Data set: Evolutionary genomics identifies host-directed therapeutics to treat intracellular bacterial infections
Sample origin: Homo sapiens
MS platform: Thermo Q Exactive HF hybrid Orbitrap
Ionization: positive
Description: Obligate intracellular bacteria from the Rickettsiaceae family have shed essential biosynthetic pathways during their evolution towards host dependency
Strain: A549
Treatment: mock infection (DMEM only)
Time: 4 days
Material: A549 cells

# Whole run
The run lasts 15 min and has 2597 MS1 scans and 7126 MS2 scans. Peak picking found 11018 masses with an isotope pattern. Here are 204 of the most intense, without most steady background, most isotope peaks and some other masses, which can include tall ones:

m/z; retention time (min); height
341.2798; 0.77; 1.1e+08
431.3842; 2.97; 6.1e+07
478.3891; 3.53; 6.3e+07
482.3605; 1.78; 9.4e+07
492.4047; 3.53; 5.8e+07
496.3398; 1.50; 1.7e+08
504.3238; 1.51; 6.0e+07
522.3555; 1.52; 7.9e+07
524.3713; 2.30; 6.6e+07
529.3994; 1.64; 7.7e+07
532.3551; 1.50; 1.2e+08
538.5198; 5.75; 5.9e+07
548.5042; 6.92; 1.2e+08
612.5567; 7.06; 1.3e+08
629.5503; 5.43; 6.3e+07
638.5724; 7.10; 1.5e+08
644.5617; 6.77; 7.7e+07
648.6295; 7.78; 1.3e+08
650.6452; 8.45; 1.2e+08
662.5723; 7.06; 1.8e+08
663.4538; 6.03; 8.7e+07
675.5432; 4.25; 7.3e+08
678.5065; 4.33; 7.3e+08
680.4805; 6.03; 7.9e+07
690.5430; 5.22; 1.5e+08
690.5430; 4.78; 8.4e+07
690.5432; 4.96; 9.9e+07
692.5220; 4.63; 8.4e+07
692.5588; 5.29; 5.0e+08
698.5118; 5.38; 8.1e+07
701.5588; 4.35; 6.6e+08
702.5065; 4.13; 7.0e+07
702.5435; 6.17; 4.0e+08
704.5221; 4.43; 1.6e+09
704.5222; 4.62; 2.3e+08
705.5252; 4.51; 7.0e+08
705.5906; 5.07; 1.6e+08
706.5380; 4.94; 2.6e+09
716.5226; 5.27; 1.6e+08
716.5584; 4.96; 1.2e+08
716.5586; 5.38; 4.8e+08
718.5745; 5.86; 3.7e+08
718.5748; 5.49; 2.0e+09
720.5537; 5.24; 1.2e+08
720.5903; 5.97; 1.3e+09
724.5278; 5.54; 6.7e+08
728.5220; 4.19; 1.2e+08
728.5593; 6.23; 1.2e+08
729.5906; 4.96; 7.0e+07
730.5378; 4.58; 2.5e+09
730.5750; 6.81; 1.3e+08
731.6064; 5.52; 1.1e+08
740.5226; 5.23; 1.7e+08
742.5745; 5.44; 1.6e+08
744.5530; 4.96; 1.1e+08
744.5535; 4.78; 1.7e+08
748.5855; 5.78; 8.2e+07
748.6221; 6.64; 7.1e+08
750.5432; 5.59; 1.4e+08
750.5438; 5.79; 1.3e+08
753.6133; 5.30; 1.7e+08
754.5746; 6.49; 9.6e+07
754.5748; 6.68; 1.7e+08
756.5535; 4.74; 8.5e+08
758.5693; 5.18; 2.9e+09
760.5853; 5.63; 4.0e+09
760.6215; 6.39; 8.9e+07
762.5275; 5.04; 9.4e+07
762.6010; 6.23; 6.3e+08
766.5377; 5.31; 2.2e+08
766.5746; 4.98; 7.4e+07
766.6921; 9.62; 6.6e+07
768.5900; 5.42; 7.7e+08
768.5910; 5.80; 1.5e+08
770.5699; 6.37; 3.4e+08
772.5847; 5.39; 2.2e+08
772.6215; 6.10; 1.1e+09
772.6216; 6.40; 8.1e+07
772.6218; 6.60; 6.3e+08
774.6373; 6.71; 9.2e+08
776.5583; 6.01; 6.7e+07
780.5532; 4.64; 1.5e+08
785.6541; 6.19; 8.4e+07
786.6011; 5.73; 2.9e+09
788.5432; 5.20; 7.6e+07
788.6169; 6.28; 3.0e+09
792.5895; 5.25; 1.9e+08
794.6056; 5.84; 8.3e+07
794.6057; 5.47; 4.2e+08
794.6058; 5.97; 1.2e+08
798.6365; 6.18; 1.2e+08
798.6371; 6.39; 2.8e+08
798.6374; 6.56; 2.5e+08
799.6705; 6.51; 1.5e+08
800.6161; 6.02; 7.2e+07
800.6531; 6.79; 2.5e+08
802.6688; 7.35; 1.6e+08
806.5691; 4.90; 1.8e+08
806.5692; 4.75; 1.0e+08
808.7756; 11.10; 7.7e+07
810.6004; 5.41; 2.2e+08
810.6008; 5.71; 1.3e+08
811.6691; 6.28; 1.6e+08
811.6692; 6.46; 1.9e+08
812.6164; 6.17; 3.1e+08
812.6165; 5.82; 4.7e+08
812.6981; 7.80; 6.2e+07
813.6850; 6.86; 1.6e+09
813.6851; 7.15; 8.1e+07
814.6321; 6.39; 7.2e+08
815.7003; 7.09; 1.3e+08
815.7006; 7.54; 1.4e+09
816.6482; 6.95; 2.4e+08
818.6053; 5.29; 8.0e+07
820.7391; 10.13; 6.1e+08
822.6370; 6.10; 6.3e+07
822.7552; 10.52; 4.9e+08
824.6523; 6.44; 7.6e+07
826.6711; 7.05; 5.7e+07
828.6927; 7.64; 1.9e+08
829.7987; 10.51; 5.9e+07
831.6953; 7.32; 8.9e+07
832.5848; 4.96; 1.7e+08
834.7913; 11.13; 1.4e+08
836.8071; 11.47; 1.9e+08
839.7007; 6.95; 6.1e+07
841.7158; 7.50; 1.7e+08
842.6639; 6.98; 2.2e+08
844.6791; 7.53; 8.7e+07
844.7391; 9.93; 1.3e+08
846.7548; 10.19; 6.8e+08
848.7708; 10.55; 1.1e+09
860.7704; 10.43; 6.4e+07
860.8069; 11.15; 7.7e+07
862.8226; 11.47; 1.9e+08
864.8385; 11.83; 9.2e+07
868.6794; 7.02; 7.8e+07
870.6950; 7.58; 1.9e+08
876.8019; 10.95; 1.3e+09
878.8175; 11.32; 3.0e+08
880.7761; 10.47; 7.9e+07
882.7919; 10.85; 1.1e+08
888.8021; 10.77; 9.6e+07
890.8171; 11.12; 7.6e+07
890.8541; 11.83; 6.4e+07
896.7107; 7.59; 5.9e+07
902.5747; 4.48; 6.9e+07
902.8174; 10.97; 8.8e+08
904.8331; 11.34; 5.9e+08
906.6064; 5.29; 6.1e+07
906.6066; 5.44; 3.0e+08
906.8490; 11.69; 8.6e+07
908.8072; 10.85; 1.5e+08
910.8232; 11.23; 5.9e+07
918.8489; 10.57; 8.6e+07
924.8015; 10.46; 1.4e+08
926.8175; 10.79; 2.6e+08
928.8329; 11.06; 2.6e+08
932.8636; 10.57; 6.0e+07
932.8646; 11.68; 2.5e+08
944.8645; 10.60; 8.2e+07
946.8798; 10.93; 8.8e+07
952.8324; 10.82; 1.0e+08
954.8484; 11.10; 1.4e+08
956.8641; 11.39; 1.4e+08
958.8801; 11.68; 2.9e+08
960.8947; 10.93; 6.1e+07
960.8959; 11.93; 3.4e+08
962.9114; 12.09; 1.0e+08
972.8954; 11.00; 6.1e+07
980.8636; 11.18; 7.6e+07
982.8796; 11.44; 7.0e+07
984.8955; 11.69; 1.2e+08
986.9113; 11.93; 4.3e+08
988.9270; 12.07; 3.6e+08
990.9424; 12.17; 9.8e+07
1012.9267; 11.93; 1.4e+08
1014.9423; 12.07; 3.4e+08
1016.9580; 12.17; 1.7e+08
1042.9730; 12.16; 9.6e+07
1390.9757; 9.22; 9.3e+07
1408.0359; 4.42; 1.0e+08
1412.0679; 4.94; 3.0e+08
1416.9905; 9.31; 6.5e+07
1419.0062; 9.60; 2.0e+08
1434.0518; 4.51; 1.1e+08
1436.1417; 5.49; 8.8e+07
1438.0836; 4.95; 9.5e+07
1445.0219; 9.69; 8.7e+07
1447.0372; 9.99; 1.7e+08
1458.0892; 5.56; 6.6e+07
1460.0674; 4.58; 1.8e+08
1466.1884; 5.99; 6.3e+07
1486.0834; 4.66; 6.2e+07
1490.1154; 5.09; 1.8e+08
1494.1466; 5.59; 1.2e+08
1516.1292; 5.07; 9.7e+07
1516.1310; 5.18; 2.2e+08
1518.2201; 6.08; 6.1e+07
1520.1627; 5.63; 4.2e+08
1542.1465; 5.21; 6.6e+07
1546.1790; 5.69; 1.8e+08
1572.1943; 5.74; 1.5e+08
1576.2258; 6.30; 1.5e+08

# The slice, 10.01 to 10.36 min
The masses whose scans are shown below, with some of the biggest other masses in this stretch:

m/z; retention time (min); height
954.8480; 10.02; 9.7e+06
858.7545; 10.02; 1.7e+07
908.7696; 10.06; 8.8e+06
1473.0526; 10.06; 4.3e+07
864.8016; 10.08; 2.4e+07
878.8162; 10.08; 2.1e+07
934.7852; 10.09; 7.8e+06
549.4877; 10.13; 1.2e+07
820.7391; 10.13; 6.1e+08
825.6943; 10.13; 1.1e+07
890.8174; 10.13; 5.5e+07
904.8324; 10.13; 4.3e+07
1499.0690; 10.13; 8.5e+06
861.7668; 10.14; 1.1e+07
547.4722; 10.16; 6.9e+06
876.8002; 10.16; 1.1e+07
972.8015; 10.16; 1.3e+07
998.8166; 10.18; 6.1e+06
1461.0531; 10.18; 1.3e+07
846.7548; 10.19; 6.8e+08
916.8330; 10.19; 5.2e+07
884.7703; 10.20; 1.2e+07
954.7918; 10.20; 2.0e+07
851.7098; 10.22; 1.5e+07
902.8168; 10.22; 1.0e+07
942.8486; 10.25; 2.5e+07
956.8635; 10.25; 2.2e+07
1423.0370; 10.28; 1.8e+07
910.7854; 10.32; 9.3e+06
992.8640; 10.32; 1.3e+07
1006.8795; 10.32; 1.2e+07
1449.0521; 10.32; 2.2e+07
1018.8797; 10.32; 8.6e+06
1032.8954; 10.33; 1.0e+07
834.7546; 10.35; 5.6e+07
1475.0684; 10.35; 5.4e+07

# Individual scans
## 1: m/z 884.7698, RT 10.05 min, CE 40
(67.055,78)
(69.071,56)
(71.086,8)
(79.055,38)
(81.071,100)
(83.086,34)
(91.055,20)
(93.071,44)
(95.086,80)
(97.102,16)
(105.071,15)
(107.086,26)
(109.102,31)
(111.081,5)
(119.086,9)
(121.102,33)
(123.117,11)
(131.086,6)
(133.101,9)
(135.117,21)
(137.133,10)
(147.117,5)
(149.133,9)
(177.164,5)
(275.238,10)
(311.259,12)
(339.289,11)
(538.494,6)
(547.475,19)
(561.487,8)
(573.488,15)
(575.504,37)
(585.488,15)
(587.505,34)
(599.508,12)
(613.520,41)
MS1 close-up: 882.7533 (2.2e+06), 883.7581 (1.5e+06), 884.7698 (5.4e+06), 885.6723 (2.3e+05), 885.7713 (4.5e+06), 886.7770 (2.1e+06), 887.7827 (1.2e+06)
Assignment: Lipid: TG 53:5 (C56H98O6, [M+NH4]+). Sum composition; the individual chains are not resolved.
Annotated peaks:
- 67.055 C5H7+
- 69.071 C5H9+
- 71.086 C5H11+
- 79.055 C6H7+
- 81.071 C6H9+
- 83.086 C6H11+
- 91.055 C7H7+
- 93.071 C7H9+
- 95.086 C7H11+
- 97.102 C7H13+
- 105.071 C8H9+
- 107.086 C8H11+
- 109.102 C8H13+
- 111.081 C7H11O+
- 119.086 C9H11+
- 121.102 C9H13+
- 123.117 C9H15+
- 131.086 C10H11+
- 133.101 C10H13+
- 135.117 C10H15+
- 137.133 C10H17+
- 147.117 C11H15+
- 149.133 C11H17+
- 177.164 C13H21+
- 275.238 C19H31O+
- 547.475 C35H63O4+
- 599.508 C39H67O4+

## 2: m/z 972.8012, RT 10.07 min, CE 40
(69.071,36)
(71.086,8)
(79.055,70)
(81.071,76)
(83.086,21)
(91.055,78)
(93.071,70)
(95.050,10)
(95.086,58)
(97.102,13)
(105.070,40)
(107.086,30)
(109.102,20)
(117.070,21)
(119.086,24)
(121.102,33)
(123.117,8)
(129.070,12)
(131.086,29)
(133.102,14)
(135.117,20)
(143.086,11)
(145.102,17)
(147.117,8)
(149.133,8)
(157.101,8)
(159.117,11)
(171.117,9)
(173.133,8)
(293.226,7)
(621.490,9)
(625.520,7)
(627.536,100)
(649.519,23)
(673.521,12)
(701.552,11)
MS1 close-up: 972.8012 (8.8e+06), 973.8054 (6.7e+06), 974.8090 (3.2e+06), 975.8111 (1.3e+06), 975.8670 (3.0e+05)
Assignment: Lipid: TG 60:10 (C63H102O6, [M+NH4]+).
Annotated peaks:
- 69.071 C5H9+
- 71.086 C5H11+
- 79.055 C6H7+
- 81.071 C6H9+
- 83.086 C6H11+
- 91.055 C7H7+
- 93.071 C7H9+
- 95.050 C6H7O+
- 95.086 C7H11+
- 97.102 C7H13+
- 105.070 C8H9+
- 107.086 C8H11+
- 109.102 C8H13+
- 117.070 C9H9+
- 119.086 C9H11+
- 121.102 C9H13+
- 123.117 C9H15+
- 129.070 C10H9+
- 131.086 C10H11+
- 133.102 C10H13+
- 135.117 C10H15+
- 143.086 C11H11+
- 145.102 C11H13+
- 147.117 C11H15+
- 149.133 C11H17+
- 157.101 C12H13+
- 159.117 C12H15+
- 171.117 C13H15+
- 173.133 C13H17+
- 621.490 C41H65O4+

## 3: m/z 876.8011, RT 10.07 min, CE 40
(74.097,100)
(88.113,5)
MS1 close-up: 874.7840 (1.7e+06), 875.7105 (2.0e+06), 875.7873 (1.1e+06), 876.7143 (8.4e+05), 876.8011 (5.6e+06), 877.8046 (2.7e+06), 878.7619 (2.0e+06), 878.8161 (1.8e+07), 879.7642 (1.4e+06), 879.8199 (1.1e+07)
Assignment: The ion is C55H106NO6+. Estimated probability 0.94.

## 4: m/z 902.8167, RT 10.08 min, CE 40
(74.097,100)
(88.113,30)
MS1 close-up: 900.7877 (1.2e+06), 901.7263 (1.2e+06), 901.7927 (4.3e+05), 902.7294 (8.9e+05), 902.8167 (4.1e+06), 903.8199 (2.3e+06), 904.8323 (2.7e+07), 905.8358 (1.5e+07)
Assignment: The ion is C57H108NO6+. Estimated probability 0.98. Class: Glycerolipids.

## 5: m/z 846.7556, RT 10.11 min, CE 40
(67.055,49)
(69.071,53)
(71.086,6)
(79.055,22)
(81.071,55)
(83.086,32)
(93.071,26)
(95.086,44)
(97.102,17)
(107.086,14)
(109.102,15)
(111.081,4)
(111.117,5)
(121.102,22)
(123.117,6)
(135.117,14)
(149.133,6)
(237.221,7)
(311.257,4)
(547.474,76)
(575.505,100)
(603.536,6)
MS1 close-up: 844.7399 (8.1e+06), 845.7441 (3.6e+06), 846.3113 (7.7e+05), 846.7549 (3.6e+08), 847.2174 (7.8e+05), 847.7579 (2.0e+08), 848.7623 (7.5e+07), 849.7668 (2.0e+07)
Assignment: triacylglycerol; TG 50:3; C53H96O6; [M+NH4]+. Only the total of carbons and double bonds is known.
Annotated peaks:
- 67.055 C5H7+
- 69.071 C5H9+
- 71.086 C5H11+
- 79.055 C6H7+
- 81.071 C6H9+
- 83.086 C6H11+
- 93.071 C7H9+
- 95.086 C7H11+
- 97.102 C7H13+
- 107.086 C8H11+
- 109.102 C8H13+
- 111.081 C7H11O+
- 111.117 C8H15+
- 121.102 C9H13+
- 123.117 C9H15+
- 135.117 C10H15+
- 149.133 C11H17+
- 603.536 C39H71O4+

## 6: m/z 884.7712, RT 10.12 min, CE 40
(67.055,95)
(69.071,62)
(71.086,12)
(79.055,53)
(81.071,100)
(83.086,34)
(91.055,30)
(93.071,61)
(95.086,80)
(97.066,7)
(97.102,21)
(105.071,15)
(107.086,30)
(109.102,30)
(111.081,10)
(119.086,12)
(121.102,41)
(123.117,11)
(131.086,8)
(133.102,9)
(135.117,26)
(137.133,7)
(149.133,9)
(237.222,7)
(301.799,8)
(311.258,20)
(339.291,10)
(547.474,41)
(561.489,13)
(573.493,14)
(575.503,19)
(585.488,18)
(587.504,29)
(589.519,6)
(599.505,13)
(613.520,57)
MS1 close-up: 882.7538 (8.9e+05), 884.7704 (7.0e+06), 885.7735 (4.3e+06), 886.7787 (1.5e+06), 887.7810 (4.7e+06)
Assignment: triacylglycerol; TG 53:5; C56H98O6; [M+NH4]+. Sum composition; the individual chains are not resolved.
Annotated peaks:
- 67.055 C5H7+
- 69.071 C5H9+
- 71.086 C5H11+
- 79.055 C6H7+
- 81.071 C6H9+
- 83.086 C6H11+
- 91.055 C7H7+
- 93.071 C7H9+
- 95.086 C7H11+
- 97.066 C6H9O+
- 97.102 C7H13+
- 105.071 C8H9+
- 107.086 C8H11+
- 109.102 C8H13+
- 111.081 C7H11O+
- 119.086 C9H11+
- 121.102 C9H13+
- 123.117 C9H15+
- 131.086 C10H11+
- 133.102 C10H13+
- 135.117 C10H15+
- 137.133 C10H17+
- 149.133 C11H17+
- 237.222 C16H29O+
- 339.291 C21H39O3+
- 547.474 C35H63O4+
- 561.489 C36H65O4+
- 573.493 C37H65O4+
- 599.505 C39H67O4+

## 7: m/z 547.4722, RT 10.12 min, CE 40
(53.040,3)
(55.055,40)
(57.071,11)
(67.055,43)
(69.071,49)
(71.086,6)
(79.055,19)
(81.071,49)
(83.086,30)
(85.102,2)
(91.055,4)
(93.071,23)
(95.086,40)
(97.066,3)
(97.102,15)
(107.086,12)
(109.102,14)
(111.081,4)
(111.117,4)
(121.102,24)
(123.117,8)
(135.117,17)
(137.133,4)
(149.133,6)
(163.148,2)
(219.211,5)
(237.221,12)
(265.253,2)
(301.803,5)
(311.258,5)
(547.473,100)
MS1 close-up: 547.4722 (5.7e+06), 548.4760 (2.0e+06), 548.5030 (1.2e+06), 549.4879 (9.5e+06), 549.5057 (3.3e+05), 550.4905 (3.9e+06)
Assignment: Comes out with scan 6, whose fragments include this mass, so it may be a piece formed before the scan. From this scan alone: The ion is C35H63O4+. Estimated probability 0.99. Class: Glycerolipids.
Annotated peaks:
- 53.040 C4H5+
- 55.055 C4H7+
- 57.071 C4H9+
- 67.055 C5H7+
- 69.071 C5H9+
- 71.086 C5H11+
- 79.055 C6H7+
- 81.071 C6H9+
- 83.086 C6H11+
- 85.102 C6H13+
- 91.055 C7H7+
- 93.071 C7H9+
- 95.086 C7H11+
- 97.066 C6H9O+
- 97.102 C7H13+
- 107.086 C8H11+
- 109.102 C8H13+
- 111.081 C7H11O+
- 111.117 C8H15+
- 121.102 C9H13+
- 123.117 C9H15+
- 135.117 C10H15+
- 137.133 C10H17+
- 149.133 C11H17+
- 163.148 C12H19+
- 219.211 C16H27+
- 265.253 C18H33O+
- 547.473 C35H63O4+ (precursor)

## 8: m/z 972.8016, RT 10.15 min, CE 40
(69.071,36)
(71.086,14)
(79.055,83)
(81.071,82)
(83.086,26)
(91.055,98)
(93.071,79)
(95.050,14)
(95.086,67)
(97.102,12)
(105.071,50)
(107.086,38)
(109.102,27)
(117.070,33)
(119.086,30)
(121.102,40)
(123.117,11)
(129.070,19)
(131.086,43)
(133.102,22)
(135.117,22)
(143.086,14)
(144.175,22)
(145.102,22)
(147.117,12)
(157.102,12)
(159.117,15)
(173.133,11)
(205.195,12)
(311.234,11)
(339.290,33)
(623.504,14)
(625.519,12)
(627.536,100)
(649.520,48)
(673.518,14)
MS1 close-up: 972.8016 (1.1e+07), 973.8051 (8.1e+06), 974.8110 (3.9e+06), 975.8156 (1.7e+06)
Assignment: The ion is C63H106NO6+. Estimated probability 1.00. Class: Glycerolipids.
Annotated peaks:
- 69.071 C5H9+
- 71.086 C5H11+
- 79.055 C6H7+
- 81.071 C6H9+
- 83.086 C6H11+
- 91.055 C7H7+
- 93.071 C7H9+
- 95.050 C6H7O+
- 95.086 C7H11+
- 97.102 C7H13+
- 105.071 C8H9+
- 107.086 C8H11+
- 109.102 C8H13+
- 117.070 C9H9+
- 119.086 C9H11+
- 121.102 C9H13+
- 123.117 C9H15+
- 129.070 C10H9+
- 131.086 C10H11+
- 133.102 C10H13+
- 135.117 C10H15+
- 143.086 C11H11+
- 145.102 C11H13+
- 147.117 C11H15+
- 157.102 C12H13+
- 159.117 C12H15+
- 205.195 C15H25+

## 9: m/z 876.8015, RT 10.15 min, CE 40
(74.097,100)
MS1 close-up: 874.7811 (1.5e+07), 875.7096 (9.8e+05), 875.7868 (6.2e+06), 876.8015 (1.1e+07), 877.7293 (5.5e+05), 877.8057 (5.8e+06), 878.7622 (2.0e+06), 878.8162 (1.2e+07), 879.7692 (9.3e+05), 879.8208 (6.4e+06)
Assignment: Tentative composition C55H106NO6+. A better scan would help confirm this. Estimated probability 0.90.

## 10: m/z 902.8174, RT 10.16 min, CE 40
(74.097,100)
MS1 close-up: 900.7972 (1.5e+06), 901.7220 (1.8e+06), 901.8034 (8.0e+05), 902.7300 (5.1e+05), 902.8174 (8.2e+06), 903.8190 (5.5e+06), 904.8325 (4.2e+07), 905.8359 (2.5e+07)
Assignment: The ion is C57H108NO6+. Estimated probability 0.98. Class: Glycerolipids.

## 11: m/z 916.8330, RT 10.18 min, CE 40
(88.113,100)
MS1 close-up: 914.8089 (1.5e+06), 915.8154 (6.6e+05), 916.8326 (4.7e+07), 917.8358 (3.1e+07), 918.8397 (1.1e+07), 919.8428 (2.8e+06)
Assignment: Tentative composition C58H110NO6+. Estimated probability 0.83.

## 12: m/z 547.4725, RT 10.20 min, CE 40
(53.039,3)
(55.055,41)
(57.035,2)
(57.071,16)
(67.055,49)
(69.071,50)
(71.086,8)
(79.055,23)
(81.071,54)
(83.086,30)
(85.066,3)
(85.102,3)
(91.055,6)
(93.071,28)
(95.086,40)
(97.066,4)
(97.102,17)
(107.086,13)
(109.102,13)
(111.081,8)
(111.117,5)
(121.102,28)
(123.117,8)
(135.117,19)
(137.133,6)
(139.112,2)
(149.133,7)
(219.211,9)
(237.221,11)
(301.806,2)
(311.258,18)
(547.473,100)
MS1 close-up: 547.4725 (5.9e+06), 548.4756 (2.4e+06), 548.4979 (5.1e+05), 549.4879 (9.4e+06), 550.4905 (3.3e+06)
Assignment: Elutes with scan 6, whose fragments include this mass, so it may be a piece formed before the scan. Without that clue: The ion is C35H63O4+. Estimated probability 0.99. Class: Glycerolipids.
Annotated peaks:
- 53.039 C4H5+
- 55.055 C4H7+
- 57.035 C3H5O+
- 57.071 C4H9+
- 67.055 C5H7+
- 69.071 C5H9+
- 71.086 C5H11+
- 79.055 C6H7+
- 81.071 C6H9+
- 83.086 C6H11+
- 85.066 C5H9O+
- 85.102 C6H13+
- 91.055 C7H7+
- 93.071 C7H9+
- 95.086 C7H11+
- 97.066 C6H9O+
- 97.102 C7H13+
- 107.086 C8H11+
- 109.102 C8H13+
- 111.081 C7H11O+
- 111.117 C8H15+
- 121.102 C9H13+
- 123.117 C9H15+
- 135.117 C10H15+
- 137.133 C10H17+
- 139.112 C9H15O+
- 149.133 C11H17+
- 219.211 C16H27+
- 547.473 C35H63O4+ (precursor)

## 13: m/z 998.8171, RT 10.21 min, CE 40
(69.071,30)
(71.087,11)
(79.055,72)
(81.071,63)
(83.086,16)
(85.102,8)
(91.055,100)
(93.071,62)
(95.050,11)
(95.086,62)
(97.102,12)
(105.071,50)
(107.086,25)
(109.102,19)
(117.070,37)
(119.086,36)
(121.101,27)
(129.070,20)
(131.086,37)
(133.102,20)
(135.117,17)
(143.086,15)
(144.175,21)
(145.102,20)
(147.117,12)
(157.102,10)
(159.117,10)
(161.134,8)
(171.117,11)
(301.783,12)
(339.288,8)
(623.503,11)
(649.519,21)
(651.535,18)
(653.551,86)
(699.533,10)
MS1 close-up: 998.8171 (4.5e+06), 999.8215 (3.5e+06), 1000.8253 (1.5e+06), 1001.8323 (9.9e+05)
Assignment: The ion is C65H108NO6+. Estimated probability 0.99.
Annotated peaks:
- 69.071 C5H9+
- 71.087 C5H11+
- 79.055 C6H7+
- 81.071 C6H9+
- 83.086 C6H11+
- 85.102 C6H13+
- 91.055 C7H7+
- 93.071 C7H9+
- 95.050 C6H7O+
- 95.086 C7H11+
- 97.102 C7H13+
- 105.071 C8H9+
- 107.086 C8H11+
- 109.102 C8H13+
- 117.070 C9H9+
- 119.086 C9H11+
- 121.101 C9H13+
- 129.070 C10H9+
- 131.086 C10H11+
- 133.102 C10H13+
- 135.117 C10H15+
- 143.086 C11H11+
- 145.102 C11H13+
- 147.117 C11H15+
- 157.102 C12H13+
- 159.117 C12H15+
- 161.134 C12H17+

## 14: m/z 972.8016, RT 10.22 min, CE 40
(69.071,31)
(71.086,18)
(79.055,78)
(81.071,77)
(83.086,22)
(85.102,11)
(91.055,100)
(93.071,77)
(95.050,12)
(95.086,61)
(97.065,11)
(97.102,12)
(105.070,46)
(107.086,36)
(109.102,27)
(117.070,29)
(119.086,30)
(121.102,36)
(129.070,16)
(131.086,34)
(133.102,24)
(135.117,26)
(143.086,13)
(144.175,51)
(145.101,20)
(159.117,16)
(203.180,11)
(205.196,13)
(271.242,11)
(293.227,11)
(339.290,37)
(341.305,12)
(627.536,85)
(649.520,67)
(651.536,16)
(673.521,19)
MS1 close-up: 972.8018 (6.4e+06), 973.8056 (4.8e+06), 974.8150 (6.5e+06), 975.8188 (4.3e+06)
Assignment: The ion is C63H106NO6+. Estimated probability 1.00. Class: Glycerolipids.
Annotated peaks:
- 69.071 C5H9+
- 71.086 C5H11+
- 79.055 C6H7+
- 81.071 C6H9+
- 83.086 C6H11+
- 85.102 C6H13+
- 91.055 C7H7+
- 93.071 C7H9+
- 95.050 C6H7O+
- 95.086 C7H11+
- 97.065 C6H9O+
- 97.102 C7H13+
- 105.070 C8H9+
- 107.086 C8H11+
- 109.102 C8H13+
- 117.070 C9H9+
- 119.086 C9H11+
- 121.102 C9H13+
- 129.070 C10H9+
- 131.086 C10H11+
- 133.102 C10H13+
- 135.117 C10H15+
- 143.086 C11H11+
- 145.101 C11H13+
- 159.117 C12H15+
- 203.180 C15H23+
- 205.196 C15H25+

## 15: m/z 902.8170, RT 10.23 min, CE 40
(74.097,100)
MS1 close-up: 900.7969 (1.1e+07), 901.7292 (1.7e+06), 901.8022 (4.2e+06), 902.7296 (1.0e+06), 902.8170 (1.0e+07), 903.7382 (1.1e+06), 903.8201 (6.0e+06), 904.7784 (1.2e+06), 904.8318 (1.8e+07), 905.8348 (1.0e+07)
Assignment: The ion is C57H108NO6+. Estimated probability 0.99. Class: Glycerolipids.

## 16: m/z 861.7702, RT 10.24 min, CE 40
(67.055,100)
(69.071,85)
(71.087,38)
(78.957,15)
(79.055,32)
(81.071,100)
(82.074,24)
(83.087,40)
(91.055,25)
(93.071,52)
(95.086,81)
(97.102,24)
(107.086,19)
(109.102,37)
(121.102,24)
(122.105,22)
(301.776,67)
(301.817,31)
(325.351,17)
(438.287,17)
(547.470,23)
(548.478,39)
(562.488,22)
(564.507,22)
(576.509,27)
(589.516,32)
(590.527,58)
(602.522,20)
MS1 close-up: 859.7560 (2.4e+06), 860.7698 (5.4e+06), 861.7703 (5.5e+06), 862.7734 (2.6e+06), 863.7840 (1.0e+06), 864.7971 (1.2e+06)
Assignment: Tentative composition C54H102NO6+. What was isolated is the M+1 isotope of that ion. Estimated probability 0.64.

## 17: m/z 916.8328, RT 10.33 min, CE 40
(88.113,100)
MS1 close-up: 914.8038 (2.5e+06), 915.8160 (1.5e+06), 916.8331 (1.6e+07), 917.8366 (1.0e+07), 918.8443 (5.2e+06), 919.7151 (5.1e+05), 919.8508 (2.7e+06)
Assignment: Tentative composition C58H110NO6+. Estimated probability 0.83.

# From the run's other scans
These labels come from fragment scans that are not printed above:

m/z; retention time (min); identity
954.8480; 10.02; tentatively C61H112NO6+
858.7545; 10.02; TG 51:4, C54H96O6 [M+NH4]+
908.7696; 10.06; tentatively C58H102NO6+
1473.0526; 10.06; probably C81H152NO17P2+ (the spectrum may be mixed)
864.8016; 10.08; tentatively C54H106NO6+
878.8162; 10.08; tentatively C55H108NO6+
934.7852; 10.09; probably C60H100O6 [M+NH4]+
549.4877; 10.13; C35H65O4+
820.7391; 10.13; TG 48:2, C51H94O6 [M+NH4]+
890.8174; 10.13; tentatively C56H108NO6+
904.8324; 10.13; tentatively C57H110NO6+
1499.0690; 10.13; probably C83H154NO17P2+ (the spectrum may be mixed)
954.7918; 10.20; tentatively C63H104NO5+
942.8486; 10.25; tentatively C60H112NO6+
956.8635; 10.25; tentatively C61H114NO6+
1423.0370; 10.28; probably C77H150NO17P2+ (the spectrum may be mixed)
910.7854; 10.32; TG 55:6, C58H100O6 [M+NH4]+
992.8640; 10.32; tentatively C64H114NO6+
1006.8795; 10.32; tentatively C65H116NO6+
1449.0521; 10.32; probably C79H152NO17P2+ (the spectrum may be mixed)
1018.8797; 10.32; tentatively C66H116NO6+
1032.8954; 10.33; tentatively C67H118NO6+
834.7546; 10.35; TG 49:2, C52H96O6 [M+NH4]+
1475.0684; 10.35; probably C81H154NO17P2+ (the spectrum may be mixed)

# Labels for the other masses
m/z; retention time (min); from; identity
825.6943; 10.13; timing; probably [M+Na]+ of the molecule that gives 820.7391 (TG 48:2)
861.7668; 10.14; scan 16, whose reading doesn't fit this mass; unlabelled
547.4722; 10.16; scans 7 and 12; C35H63O4+
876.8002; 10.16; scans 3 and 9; C55H106NO6+
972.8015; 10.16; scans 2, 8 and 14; TG 60:10, C63H102O6 [M+NH4]+
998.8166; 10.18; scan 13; C65H108NO6+
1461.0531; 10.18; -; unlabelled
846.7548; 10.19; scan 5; TG 50:3, C53H96O6 [M+NH4]+
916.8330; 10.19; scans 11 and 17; tentatively C58H110NO6+
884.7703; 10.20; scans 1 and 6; TG 53:5, C56H98O6 [M+NH4]+
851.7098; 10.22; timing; probably [M+Na]+ of the molecule that gives 846.7548 (TG 50:3)
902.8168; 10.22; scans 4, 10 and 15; C57H108NO6+

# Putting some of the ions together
- At 10.13 min, 2 masses probably come from one molecule, TG 48:2 (C51H94O6): 820.7391 [M+NH4]+ and 825.6943 [M+Na]+.
- At 10.19 min, 2 masses probably come from one molecule, TG 50:3 (C53H96O6): 846.7548 [M+NH4]+ and 851.7098 [M+Na]+.